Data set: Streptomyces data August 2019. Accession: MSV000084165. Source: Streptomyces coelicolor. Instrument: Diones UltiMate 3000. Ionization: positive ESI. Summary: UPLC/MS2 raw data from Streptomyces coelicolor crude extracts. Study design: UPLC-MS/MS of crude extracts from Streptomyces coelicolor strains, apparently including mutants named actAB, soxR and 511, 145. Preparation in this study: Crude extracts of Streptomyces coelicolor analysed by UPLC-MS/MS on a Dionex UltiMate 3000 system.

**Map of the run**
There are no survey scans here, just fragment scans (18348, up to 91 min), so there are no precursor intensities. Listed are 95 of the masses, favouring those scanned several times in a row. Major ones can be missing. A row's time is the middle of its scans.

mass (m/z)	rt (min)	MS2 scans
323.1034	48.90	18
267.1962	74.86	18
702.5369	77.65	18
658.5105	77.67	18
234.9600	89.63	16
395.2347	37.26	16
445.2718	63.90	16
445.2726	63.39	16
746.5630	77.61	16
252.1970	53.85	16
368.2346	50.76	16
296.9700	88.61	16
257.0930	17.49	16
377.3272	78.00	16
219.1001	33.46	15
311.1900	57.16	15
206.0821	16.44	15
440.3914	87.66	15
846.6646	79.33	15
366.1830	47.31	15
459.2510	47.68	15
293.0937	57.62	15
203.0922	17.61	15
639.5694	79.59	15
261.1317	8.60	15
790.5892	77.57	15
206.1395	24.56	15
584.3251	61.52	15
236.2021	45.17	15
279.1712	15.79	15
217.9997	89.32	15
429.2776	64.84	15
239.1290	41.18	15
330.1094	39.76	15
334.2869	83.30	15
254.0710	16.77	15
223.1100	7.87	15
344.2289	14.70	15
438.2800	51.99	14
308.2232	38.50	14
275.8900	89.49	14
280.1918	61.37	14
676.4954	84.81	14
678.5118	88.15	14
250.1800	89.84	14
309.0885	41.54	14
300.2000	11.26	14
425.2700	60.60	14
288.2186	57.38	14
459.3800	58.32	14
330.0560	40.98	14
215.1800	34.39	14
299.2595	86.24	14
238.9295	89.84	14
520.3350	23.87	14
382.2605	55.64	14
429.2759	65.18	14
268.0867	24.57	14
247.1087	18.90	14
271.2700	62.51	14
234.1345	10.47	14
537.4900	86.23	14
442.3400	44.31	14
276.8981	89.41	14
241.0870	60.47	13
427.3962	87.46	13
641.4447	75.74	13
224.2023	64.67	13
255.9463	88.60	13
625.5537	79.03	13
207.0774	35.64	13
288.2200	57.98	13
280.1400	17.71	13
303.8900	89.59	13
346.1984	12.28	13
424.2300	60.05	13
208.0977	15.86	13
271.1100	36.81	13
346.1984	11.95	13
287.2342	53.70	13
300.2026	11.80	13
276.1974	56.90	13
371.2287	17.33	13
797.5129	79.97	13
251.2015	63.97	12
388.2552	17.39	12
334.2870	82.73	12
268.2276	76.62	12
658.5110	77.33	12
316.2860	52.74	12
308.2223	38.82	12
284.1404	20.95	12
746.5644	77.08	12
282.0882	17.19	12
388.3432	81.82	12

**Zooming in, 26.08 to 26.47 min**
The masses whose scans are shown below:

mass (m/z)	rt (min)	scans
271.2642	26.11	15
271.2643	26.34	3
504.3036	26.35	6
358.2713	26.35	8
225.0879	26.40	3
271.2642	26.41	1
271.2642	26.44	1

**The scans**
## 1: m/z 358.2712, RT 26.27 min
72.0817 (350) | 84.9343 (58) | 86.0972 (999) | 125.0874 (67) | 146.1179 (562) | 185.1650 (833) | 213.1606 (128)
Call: Likely formula C18H35N3O4 ([M+H]+, ion C18H36N3O4+). (p = 0.99). Class: Polypeptides.
Peaks: 72.0817 = C4H10N+; 86.0972 = C5H12N+; 146.1179 = C7H16NO2+; 185.1650 = C10H21N2O+; 213.1606 = C11H21N2O2+

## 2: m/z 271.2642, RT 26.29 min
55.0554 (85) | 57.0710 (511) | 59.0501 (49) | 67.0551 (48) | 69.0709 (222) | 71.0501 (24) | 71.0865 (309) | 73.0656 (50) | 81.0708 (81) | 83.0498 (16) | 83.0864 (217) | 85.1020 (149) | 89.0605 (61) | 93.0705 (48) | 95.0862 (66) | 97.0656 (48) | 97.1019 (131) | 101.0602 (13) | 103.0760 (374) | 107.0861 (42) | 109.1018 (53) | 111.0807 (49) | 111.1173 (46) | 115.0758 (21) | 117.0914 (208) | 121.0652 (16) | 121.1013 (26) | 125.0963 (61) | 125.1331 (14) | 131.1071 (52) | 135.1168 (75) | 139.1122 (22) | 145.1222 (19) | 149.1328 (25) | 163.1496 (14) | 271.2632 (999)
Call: Likely formula C17H34O2 ([M+H]+, ion C17H35O2+). (p = 0.99). Class: Fatty Acyls.
Structure candidates for C17H34O2 [M+H]+, most likely first: Methyl hexadecanoate, CCCCCCCCCCCCCCCC(=O)OC: 0.38; not listed: 0.62
Peaks: 55.0554 = C4H7+; 57.0710 = C4H9+; 59.0501 = C3H7O+; 67.0551 = C5H7+; 69.0709 = C5H9+; 71.0501 = C4H7O+; 71.0865 = C5H11+; 73.0656 = C4H9O+; 81.0708 = C6H9+; 83.0864 = C6H11+; 85.1020 = C6H13+; 93.0705 = C7H9+; 95.0862 = C7H11+; 97.0656 = C6H9O+; 97.1019 = C7H13+; 103.0760 = C5H11O2+; 107.0861 = C8H11+; 109.1018 = C8H13+; 111.0807 = C7H11O+; 111.1173 = C8H15+; 115.0758 = C6H11O2+; 117.0914 = C6H13O2+; 121.1013 = C9H13+; 125.0963 = C8H13O+; 131.1071 = C7H15O2+; 135.1168 = C10H15+; 139.1122 = C9H15O+; 149.1328 = C11H17+; 271.2632 = C17H35O2+ (precursor)

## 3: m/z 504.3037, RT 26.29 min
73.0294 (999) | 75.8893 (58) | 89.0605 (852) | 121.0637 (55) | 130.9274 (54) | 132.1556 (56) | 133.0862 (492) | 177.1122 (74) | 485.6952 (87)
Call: Likely formula C21H42O12 ([M+NH4]+, ion C21H46NO12+). (p = 0.92).
Peaks: 73.0294 = C3H5O2+; 89.0605 = C4H9O2+; 133.0862 = C6H13O3+; 177.1122 = C8H17O4+

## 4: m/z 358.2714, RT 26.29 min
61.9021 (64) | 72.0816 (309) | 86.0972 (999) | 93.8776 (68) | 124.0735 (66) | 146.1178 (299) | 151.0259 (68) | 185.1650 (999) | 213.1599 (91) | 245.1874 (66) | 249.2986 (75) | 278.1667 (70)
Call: Likely formula C18H35N3O4 ([M+H]+, ion C18H36N3O4+). (p = 0.98). Class: Polypeptides.
Peaks: 72.0816 = C4H10N+; 86.0972 = C5H12N+; 146.1178 = C7H16NO2+; 185.1650 = C10H21N2O+; 245.1874 = C12H25N2O3+

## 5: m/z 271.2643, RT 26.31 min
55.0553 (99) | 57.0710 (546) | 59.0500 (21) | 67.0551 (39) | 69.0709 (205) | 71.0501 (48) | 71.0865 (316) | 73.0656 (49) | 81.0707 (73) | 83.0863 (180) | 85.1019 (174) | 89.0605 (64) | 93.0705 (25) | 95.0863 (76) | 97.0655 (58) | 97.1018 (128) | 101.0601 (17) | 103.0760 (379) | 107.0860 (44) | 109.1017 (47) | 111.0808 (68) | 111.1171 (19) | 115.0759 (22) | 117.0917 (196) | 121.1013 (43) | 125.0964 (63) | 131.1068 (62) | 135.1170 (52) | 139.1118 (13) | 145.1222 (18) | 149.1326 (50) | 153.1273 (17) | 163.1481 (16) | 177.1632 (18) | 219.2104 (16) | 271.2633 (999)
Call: Likely formula C17H34O2 ([M+H]+, ion C17H35O2+). (p = 0.99). Class: Fatty Acyls.
Structure candidates for C17H34O2 [M+H]+, most likely first: Methyl hexadecanoate, CCCCCCCCCCCCCCCC(=O)OC: 0.38; not listed: 0.62
Peaks: 55.0553 = C4H7+; 57.0710 = C4H9+; 67.0551 = C5H7+; 69.0709 = C5H9+; 71.0501 = C4H7O+; 71.0865 = C5H11+; 73.0656 = C4H9O+; 81.0707 = C6H9+; 83.0863 = C6H11+; 85.1019 = C6H13+; 93.0705 = C7H9+; 95.0863 = C7H11+; 97.0655 = C6H9O+; 97.1018 = C7H13+; 103.0760 = C5H11O2+; 107.0860 = C8H11+; 109.1017 = C8H13+; 111.0808 = C7H11O+; 115.0759 = C6H11O2+; 117.0917 = C6H13O2+; 121.1013 = C9H13+; 125.0964 = C8H13O+; 131.1068 = C7H15O2+; 135.1170 = C10H15+; 149.1326 = C11H17+; 271.2633 = C17H35O2+ (precursor)

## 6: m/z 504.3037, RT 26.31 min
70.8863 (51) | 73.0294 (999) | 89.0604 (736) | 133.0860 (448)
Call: Likely formula C21H42O12 ([M+NH4]+, ion C21H46NO12+). (p = 0.93).
Peaks: 73.0294 = C3H5O2+; 89.0604 = C4H9O2+; 133.0860 = C6H13O3+

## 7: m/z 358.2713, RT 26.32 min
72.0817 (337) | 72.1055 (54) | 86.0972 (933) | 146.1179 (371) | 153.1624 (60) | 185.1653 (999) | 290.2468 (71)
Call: Likely formula C18H35N3O4 ([M+H]+, ion C18H36N3O4+). (p = 0.98).
Peaks: 72.0817 = C4H10N+; 86.0972 = C5H12N+; 146.1179 = C7H16NO2+; 185.1653 = C10H21N2O+

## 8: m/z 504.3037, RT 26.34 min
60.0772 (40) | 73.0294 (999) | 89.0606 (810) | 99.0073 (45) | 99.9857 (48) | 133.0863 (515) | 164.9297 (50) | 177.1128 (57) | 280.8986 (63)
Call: Likely formula C21H42O12 ([M+NH4]+, ion C21H46NO12+). (p = 0.93). Class: Carboxylic acids and derivatives.
Peaks: 73.0294 = C3H5O2+; 89.0606 = C4H9O2+; 99.0073 = C4H3O3+; 133.0863 = C6H13O3+; 177.1128 = C8H17O4+

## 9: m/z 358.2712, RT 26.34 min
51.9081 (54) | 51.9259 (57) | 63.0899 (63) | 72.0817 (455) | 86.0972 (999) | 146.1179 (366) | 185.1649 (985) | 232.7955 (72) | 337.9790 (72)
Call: Likely formula C18H35N3O4 ([M+H]+, ion C18H36N3O4+). (p = 0.98). Class: Polypeptides.
Peaks: 72.0817 = C4H10N+; 86.0972 = C5H12N+; 146.1179 = C7H16NO2+

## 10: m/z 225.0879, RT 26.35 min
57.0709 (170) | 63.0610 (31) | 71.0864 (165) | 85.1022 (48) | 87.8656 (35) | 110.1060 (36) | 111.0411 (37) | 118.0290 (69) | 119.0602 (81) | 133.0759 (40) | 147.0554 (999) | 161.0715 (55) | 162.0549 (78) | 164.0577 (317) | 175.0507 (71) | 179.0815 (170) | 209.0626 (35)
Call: Best ion formula, uncertain: C10H13N2O4+. This spectrum alone may not be enough to confirm it. (p = 0.77).
Structure candidates for C10H12N2O4 [M+H]+, most likely first: 3-[5-(2-carboxyethyl)pyrazin-2-yl]propanoic acid, O=C(O)CCc1cnc(CCC(=O)O)cn1: 0.30; not listed: 0.70
Peaks: 57.0709 = C4H9+; 118.0290 = C7H4NO+; 119.0602 = C7H7N2+; 147.0554 = C8H7N2O+ loss of C2H6O3; 161.0715 = C9H9N2O+ loss of CH2O2 + H2O; 175.0507 = C9H7N2O2+

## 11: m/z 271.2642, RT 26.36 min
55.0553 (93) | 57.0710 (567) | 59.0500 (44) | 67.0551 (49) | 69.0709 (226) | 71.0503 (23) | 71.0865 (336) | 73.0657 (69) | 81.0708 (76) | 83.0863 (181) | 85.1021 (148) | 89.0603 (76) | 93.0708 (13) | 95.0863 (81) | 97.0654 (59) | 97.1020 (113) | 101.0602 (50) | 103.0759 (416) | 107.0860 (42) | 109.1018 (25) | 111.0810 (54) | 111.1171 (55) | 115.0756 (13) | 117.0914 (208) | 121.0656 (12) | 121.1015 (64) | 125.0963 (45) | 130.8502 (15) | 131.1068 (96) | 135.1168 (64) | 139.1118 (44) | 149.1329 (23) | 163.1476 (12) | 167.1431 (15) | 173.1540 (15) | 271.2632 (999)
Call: Likely formula C17H34O2 ([M+H]+, ion C17H35O2+). (p = 0.99). Class: Fatty Acyls.
Structure candidates for C17H34O2 [M+H]+, most likely first: Methyl hexadecanoate, CCCCCCCCCCCCCCCC(=O)OC: 0.38; not listed: 0.62
Peaks: 55.0553 = C4H7+; 57.0710 = C4H9+; 59.0500 = C3H7O+; 67.0551 = C5H7+; 69.0709 = C5H9+; 71.0503 = C4H7O+; 71.0865 = C5H11+; 73.0657 = C4H9O+; 81.0708 = C6H9+; 83.0863 = C6H11+; 85.1021 = C6H13+; 95.0863 = C7H11+; 97.0654 = C6H9O+; 97.1020 = C7H13+; 101.0602 = C5H9O2+; 103.0759 = C5H11O2+; 107.0860 = C8H11+; 109.1018 = C8H13+; 111.0810 = C7H11O+; 111.1171 = C8H15+; 117.0914 = C6H13O2+; 121.1015 = C9H13+; 125.0963 = C8H13O+; 131.1068 = C7H15O2+; 135.1168 = C10H15+; 139.1118 = C9H15O+; 271.2632 = C17H35O2+ (precursor)

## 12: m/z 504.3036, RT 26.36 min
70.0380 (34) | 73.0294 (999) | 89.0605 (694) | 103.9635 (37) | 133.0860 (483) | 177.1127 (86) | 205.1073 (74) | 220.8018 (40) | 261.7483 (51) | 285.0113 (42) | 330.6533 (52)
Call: Likely formula C21H42O12 ([M+NH4]+, ion C21H46NO12+). (p = 0.93). Class: Carboxylic acids and derivatives.
Peaks: 73.0294 = C3H5O2+; 89.0605 = C4H9O2+; 133.0860 = C6H13O3+; 177.1127 = C8H17O4+; 205.1073 = C9H17O5+

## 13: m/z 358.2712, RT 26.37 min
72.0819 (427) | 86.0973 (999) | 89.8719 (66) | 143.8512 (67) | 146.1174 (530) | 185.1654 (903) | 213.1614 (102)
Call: Likely formula C18H35N3O4 ([M+H]+, ion C18H36N3O4+). (p = 0.99).
Peaks: 72.0819 = C4H10N+; 86.0973 = C5H12N+; 185.1654 = C10H21N2O+; 213.1614 = C11H21N2O2+

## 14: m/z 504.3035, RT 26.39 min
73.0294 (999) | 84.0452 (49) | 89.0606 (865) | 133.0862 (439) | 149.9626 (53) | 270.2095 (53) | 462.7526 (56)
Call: Likely formula C21H42O12 ([M+NH4]+, ion C21H46NO12+). (p = 0.92).
Peaks: 73.0294 = C3H5O2+; 89.0606 = C4H9O2+; 133.0862 = C6H13O3+

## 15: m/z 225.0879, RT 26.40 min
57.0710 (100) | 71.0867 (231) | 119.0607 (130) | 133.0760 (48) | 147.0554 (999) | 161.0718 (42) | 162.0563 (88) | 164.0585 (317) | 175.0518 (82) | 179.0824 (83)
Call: Likely formula C10H12N2O4 ([M+H]+, ion C10H13N2O4+). (p = 0.95).
Peaks: 57.0710 = C4H9+; 119.0607 = C7H7N2+; 133.0760 = C8H9N2+ loss of C2H4O4; 147.0554 = C8H7N2O+ loss of C2H6O3; 161.0718 = C9H9N2O+ loss of CH2O2 + H2O; 162.0563 = C9H8NO2+ loss of CH5NO2; 164.0585 = C8H8N2O2+•; 175.0518 = C9H7N2O2+; 179.0824 = C9H11N2O2+ loss of CH2O2

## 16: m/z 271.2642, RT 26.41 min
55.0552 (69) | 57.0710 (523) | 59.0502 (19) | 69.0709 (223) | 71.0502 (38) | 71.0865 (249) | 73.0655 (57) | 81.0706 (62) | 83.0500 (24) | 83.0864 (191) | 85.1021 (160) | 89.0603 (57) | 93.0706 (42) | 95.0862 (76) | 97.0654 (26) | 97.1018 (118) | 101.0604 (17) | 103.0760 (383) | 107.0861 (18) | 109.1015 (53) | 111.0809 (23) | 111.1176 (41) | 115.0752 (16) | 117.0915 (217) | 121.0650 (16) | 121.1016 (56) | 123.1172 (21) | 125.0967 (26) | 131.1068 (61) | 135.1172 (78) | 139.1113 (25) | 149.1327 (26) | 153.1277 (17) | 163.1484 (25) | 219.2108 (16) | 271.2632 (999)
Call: Likely formula C17H34O2 ([M+H]+, ion C17H35O2+). (p = 0.99). Class: Fatty Acyls.
Structure candidates for C17H34O2 [M+H]+, most likely first: Methyl hexadecanoate, CCCCCCCCCCCCCCCC(=O)OC: 0.38; not listed: 0.62
Peaks: 55.0552 = C4H7+; 57.0710 = C4H9+; 69.0709 = C5H9+; 71.0502 = C4H7O+; 71.0865 = C5H11+; 73.0655 = C4H9O+; 81.0706 = C6H9+; 83.0500 = C5H7O+; 83.0864 = C6H11+; 85.1021 = C6H13+; 93.0706 = C7H9+; 95.0862 = C7H11+; 97.0654 = C6H9O+; 97.1018 = C7H13+; 103.0760 = C5H11O2+; 109.1015 = C8H13+; 111.0809 = C7H11O+; 111.1176 = C8H15+; 117.0915 = C6H13O2+; 121.1016 = C9H13+; 125.0967 = C8H13O+; 131.1068 = C7H15O2+; 135.1172 = C10H15+; 149.1327 = C11H17+; 271.2632 = C17H35O2+ (precursor)

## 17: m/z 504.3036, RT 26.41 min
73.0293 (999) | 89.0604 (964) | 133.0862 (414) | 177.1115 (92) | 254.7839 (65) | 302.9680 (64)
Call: Likely formula C21H42O12 ([M+NH4]+, ion C21H46NO12+). (p = 0.93). Class: Carboxylic acids and derivatives.
Peaks: 73.0293 = C3H5O2+; 89.0604 = C4H9O2+; 133.0862 = C6H13O3+

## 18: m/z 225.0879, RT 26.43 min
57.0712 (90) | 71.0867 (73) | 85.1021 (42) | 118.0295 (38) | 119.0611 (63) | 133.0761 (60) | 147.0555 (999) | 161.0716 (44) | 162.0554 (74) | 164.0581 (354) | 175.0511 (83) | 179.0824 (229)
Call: Likely formula C10H12N2O4 ([M+H]+, ion C10H13N2O4+). (p = 0.95).
Peaks: 57.0712 = C4H9+; 119.0611 = C7H7N2+; 133.0761 = C8H9N2+ loss of C2H4O4; 147.0555 = C8H7N2O+ loss of C2H6O3; 161.0716 = C9H9N2O+ loss of CH2O2 + H2O; 162.0554 = C9H8NO2+ loss of CH5NO2; 164.0581 = C8H8N2O2+•; 175.0511 = C9H7N2O2+; 179.0824 = C9H11N2O2+ loss of CH2O2

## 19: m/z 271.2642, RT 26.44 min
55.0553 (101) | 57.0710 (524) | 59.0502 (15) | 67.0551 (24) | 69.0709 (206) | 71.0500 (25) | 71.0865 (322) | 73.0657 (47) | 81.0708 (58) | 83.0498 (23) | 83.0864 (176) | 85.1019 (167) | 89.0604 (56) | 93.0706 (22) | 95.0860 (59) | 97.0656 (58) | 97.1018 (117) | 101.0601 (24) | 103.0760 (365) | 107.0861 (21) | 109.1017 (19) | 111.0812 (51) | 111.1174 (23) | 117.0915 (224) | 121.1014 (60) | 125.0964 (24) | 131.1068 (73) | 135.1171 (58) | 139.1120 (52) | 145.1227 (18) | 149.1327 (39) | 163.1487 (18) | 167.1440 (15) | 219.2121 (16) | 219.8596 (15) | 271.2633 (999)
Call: Likely formula C17H34O2 ([M+H]+, ion C17H35O2+). (p = 0.99). Class: Fatty Acyls.
Structure candidates for C17H34O2 [M+H]+, most likely first: Methyl hexadecanoate, CCCCCCCCCCCCCCCC(=O)OC: 0.38; not listed: 0.62
Peaks: 55.0553 = C4H7+; 57.0710 = C4H9+; 67.0551 = C5H7+; 69.0709 = C5H9+; 71.0500 = C4H7O+; 71.0865 = C5H11+; 73.0657 = C4H9O+; 81.0708 = C6H9+; 83.0498 = C5H7O+; 83.0864 = C6H11+; 85.1019 = C6H13+; 93.0706 = C7H9+; 95.0860 = C7H11+; 97.0656 = C6H9O+; 97.1018 = C7H13+; 101.0601 = C5H9O2+; 103.0760 = C5H11O2+; 107.0861 = C8H11+; 111.0812 = C7H11O+; 111.1174 = C8H15+; 117.0915 = C6H13O2+; 121.1014 = C9H13+; 125.0964 = C8H13O+; 131.1068 = C7H15O2+; 135.1171 = C10H15+; 139.1120 = C9H15O+; 149.1327 = C11H17+; 271.2633 = C17H35O2+ (precursor)

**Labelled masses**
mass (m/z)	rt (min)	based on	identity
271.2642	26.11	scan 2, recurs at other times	probably C17H34O2 [M+H]+ (perhaps background, or a peak's tail)
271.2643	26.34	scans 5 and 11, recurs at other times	probably C17H34O2 [M+H]+ (perhaps background, or a peak's tail)
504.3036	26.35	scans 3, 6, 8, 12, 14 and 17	probably C21H42O12 [M+NH4]+, in a PEG-type series, so probably a contaminant
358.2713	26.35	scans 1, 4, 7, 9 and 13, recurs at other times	probably C18H35N3O4 [M+H]+ (perhaps background, or a peak's tail)
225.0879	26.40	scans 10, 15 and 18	probably C10H12N2O4 [M+H]+
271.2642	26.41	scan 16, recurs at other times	probably C17H34O2 [M+H]+ (perhaps background, or a peak's tail)
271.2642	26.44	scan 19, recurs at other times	probably C17H34O2 [M+H]+ (perhaps background, or a peak's tail)